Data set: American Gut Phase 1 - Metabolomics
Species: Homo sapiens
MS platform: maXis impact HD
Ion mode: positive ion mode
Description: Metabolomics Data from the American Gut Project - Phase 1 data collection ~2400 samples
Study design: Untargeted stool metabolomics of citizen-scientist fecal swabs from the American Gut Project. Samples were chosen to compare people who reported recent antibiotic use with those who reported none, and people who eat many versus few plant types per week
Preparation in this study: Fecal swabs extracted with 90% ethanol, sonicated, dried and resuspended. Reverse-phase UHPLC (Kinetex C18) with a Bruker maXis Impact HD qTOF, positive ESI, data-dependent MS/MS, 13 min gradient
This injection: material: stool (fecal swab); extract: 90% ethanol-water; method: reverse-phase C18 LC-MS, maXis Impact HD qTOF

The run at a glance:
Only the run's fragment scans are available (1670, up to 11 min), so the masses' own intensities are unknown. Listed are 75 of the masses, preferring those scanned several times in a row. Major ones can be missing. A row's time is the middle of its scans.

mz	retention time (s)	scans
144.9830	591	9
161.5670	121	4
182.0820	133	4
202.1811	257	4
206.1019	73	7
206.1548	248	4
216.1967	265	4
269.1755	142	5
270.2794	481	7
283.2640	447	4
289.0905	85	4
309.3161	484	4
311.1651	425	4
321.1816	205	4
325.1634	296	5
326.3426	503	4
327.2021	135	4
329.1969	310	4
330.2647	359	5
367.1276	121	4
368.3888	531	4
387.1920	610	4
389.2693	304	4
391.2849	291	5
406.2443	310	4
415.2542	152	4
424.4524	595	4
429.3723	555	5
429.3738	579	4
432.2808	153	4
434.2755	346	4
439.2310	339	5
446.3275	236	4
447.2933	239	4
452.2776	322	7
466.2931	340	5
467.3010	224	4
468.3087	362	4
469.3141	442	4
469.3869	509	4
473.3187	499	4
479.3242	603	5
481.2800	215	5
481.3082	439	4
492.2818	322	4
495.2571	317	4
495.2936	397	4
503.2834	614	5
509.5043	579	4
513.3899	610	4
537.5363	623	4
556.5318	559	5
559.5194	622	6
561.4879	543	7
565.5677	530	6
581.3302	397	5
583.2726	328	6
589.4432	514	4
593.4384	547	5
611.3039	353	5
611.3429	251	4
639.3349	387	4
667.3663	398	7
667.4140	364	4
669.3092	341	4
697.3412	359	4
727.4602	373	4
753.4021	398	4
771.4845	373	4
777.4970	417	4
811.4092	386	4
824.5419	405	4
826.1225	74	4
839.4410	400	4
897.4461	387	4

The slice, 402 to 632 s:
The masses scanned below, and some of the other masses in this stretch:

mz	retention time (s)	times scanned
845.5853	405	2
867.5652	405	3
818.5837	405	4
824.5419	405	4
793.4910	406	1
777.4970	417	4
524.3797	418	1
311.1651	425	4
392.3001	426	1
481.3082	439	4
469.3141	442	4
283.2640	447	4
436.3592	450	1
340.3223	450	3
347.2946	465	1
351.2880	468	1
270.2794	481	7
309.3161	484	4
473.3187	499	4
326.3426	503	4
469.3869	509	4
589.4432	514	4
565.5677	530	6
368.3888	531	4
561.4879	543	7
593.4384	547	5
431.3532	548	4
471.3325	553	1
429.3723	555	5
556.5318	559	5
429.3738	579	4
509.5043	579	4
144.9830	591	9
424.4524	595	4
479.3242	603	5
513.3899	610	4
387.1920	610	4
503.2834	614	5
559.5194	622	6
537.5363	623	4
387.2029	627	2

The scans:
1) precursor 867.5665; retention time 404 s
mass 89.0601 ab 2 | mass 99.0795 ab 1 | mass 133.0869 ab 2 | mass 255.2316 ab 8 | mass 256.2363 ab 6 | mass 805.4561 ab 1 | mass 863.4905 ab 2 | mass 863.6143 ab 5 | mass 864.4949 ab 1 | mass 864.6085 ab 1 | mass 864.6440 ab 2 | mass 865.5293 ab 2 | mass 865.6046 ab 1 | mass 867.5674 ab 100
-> Best ion formula, uncertain: C42H84NaO16+. This ion alone may not settle the call.

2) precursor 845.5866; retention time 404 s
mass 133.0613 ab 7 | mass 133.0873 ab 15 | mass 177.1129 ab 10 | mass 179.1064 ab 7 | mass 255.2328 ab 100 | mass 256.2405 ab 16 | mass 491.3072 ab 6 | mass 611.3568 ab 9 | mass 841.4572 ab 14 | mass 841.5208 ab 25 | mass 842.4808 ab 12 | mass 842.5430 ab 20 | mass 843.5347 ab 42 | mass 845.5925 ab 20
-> [M+H]+ of C42H84O16; a weak lead is CCCCCCCCCCCCCC(=O)OCCOCCOCCOCCOCCOCCOCCOCCOCCOCCOCCOCCOCCOCCO or something close to it. A better scan would help confirm this.
Annotated peaks:
- m/z 133.0873 C6H13O3+
- m/z 177.1129 C8H17O4+
- m/z 179.1064 C11H15O2+
- m/z 255.2328 C16H31O2+
- m/z 845.5925 precursor

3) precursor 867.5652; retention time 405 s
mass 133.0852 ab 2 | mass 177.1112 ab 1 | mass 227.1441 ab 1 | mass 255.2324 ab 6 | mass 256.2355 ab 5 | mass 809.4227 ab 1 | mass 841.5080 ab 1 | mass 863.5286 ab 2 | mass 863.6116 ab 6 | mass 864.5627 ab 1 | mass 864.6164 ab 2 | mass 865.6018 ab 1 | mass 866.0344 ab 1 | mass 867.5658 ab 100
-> Appears at about the same time as scan 2, and together they fit one molecule, C42H84O16, as [M+H]+ there and [M+Na]+ here. So this ion is probably C42H84NaO16+.

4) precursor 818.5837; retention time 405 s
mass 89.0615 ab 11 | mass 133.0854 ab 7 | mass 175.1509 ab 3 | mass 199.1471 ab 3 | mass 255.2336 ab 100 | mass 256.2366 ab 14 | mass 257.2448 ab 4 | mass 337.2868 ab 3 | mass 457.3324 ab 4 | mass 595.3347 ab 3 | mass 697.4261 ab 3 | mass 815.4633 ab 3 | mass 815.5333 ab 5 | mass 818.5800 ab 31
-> [M+NH4]+ of C40H80O15; a weak lead is CCCCCCCCCCCCCC(=O)OCCOCCOCCOCCOCCOCCOCCOCCOCCOCCOCCOCCOCCO or something close to it. A better scan would help confirm this.
Annotated peaks:
- m/z 133.0854 C6H13O3+
- m/z 255.2336 C16H31O2+
- m/z 818.5800 precursor

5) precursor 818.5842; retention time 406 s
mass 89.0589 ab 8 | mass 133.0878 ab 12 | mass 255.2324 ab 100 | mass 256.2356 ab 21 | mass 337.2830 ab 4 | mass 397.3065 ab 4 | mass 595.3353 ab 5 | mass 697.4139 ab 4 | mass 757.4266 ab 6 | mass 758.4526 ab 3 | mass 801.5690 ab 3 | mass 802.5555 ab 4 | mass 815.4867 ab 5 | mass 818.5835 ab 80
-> [M+NH4]+ of C40H80O15; a weak lead is CCCCCCCCCCCCCC(=O)OCCOCCOCCOCCOCCOCCOCCOCCOCCOCCOCCOCCOCCO or something close to it. A better scan would help confirm this.
Annotated peaks:
- m/z 255.2324 C16H31O2+
- m/z 802.5555 C39H80NO15+ (CH4 lost)
- m/z 818.5835 precursor

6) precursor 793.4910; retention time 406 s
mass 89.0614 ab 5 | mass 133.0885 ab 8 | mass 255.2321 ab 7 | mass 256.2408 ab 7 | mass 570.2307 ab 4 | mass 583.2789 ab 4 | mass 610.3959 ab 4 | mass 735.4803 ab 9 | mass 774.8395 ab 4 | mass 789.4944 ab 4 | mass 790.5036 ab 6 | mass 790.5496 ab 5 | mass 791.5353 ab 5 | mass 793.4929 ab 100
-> Best ion formula, uncertain: C38H74NaO15+. This ion alone may not settle the call.

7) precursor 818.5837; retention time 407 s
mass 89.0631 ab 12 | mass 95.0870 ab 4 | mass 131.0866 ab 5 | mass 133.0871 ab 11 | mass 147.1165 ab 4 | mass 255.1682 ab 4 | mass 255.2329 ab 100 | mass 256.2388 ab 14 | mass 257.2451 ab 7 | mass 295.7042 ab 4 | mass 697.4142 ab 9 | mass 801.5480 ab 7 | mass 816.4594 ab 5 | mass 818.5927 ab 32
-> [M+NH4]+ of C40H80O15; a weak lead is CCCCCCCCCCCCCC(=O)OCCOCCOCCOCCOCCOCCOCCOCCOCCOCCOCCOCCOCCO or something close to it. A better scan would help confirm this.
Annotated peaks:
- m/z 131.0866 C10H11+
- m/z 133.0871 C6H13O3+
- m/z 147.1165 C11H15+
- m/z 255.2329 C16H31O2+
- m/z 818.5927 precursor

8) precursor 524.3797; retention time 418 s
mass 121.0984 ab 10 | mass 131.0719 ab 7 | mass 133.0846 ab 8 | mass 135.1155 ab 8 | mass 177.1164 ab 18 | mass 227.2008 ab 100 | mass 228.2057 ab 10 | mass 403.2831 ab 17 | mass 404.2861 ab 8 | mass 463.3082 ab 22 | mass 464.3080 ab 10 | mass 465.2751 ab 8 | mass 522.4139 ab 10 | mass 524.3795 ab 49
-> Best ion formula, uncertain: C26H54NO9+.
Annotated peaks:
- m/z 177.1164 C11H15NO+•
- m/z 227.2008 C14H27O2+
- m/z 524.3795 precursor

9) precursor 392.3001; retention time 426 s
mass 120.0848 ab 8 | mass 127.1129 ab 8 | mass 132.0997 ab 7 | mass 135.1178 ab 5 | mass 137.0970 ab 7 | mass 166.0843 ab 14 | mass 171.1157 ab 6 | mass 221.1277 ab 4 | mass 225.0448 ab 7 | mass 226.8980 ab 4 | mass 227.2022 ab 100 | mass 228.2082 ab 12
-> Tentative formulas, best first: C20H42NO6+, score 0.58. The first would be C20H38O6 as [M+NH4]+. If C20H42NO6+: assigned ions: 227.2022 C14H27O2+, 137.0970 C9H13O+, 135.1178 C10H15+, 127.1129 C8H15O+. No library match.

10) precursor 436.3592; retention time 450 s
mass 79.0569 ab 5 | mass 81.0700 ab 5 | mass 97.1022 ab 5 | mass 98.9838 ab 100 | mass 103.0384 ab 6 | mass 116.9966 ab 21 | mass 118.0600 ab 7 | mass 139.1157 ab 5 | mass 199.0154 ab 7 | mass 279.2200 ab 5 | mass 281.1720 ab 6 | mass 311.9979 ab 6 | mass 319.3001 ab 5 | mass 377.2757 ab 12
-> Low-mass fragments fit 103.0384 C4H7O3+, 81.0700 C6H9+. No formula scored well. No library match.

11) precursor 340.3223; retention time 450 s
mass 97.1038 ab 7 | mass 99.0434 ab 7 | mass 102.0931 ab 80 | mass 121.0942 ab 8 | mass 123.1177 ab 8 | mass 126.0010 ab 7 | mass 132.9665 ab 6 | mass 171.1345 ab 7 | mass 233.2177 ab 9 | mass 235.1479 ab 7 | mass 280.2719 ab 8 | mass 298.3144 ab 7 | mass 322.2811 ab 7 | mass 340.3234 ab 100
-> Best ion formula, uncertain: C21H42NO2+. A better scan would help confirm this.

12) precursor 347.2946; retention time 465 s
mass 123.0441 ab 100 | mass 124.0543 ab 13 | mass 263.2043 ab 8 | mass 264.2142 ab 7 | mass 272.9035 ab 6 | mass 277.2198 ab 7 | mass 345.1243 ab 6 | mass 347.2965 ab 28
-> Best ion formula, uncertain: C23H39O2+.
Annotated peaks:
- m/z 123.0441 C7H7O2+
- m/z 347.2965 precursor
Structure candidates for C23H38O2 [M+H]+, most likely first:
- 4-[(Z)-heptadec-10-enyl]benzene-1,2-diol, CCCCCCC=CCCCCCCCCCc1ccc(O)c(O)c1 0.20
- hexadecyl benzoate, CCCCCCCCCCCCCCCCOC(=O)c1ccccc1 0.07
- other 0.73

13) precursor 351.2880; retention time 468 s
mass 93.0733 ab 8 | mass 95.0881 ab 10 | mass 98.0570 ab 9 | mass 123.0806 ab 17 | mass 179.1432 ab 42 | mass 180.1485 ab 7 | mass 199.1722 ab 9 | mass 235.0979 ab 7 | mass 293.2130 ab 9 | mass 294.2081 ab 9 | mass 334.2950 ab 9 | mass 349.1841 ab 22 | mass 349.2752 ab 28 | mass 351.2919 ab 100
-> Composition C22H39O3+; not identified further. A better scan would help confirm this.

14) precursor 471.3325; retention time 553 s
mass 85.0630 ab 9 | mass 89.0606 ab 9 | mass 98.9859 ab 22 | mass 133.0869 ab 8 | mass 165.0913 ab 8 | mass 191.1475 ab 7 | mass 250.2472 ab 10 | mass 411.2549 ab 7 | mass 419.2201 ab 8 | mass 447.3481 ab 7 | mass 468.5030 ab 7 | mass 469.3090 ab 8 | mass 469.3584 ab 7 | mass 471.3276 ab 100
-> Low-mass fragments fit 133.0869 C6H13O3+, 89.0606 C4H9O2+. No formula scored well. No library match.

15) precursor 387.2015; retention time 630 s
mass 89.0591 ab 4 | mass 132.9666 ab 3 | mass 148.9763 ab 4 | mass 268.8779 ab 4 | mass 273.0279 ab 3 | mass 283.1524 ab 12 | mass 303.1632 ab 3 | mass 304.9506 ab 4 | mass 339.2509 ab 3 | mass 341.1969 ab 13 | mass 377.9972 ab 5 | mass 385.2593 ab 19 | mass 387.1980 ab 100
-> Neutral losses: CH2O2 to 341.1969. Low-mass fragments fit 89.0591 C4H9O2+. No formula scored well. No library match.

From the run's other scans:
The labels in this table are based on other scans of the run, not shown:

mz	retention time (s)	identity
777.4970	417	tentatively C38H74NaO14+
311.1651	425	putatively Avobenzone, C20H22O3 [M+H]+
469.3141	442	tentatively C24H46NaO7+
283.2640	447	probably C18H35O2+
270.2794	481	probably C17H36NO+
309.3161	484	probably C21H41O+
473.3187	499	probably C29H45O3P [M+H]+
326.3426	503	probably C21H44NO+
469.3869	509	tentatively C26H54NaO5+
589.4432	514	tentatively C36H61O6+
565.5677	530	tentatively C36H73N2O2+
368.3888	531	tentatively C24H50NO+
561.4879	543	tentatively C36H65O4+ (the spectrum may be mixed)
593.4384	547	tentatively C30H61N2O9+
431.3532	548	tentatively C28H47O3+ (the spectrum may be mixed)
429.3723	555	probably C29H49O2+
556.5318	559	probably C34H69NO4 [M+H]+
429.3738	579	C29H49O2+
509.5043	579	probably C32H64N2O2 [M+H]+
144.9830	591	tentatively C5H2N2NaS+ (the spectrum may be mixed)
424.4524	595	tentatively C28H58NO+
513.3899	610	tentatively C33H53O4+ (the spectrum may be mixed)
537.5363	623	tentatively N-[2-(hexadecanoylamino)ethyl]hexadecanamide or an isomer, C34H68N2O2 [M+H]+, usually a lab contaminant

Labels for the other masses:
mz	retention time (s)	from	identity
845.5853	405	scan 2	tentatively CCCCCCCCCCCCCC(=O)OCCOCCOCCOCCOCCOCCOCCOCCOCCOCCOCCOCCOCCOCCO or an isomer, C42H84O16 [M+H]+, usually a lab contaminant
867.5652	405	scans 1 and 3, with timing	probably [M+Na]+ of the molecule that gives 845.5853 (C42H84O16), usually a lab contaminant
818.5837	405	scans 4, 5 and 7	tentatively CCCCCCCCCCCCCC(=O)OCCOCCOCCOCCOCCOCCOCCOCCOCCOCCOCCOCCOCCO or an isomer, C40H80O15 [M+NH4]+, usually a lab contaminant
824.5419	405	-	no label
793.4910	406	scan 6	tentatively C38H74NaO15+, in a PEG-type series, so probably a contaminant
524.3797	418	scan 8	tentatively C26H54NO9+
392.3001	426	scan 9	no label
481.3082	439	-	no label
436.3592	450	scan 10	no label
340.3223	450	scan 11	tentatively C21H42NO2+
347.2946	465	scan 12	tentatively C23H39O2+
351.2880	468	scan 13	probably C22H39O3+
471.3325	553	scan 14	no label
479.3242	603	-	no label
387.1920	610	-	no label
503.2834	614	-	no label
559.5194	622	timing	probably [M+Na]+ of the molecule that gives 537.5363 (tentatively N-[2-(hexadecanoylamino)ethyl]hexadecanamide or an isomer), usually a lab contaminant
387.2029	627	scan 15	no label

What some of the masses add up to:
- At 405 s, 2 masses probably come from one molecule, tentatively CCCCCCCCCCCCCC(=O)OCCOCCOCCOCCOCCOCCOCCOCCOCCOCCOCCOCCOCCOCCO or an isomer (C42H84O16), usually a lab contaminant: 845.5853 [M+H]+ and 867.5652 [M+Na]+.
- At 623 s, 2 masses probably come from one molecule, tentatively N-[2-(hexadecanoylamino)ethyl]hexadecanamide or an isomer (C34H68N2O2), usually a lab contaminant: 537.5363 [M+H]+ and 559.5194 [M+Na]+.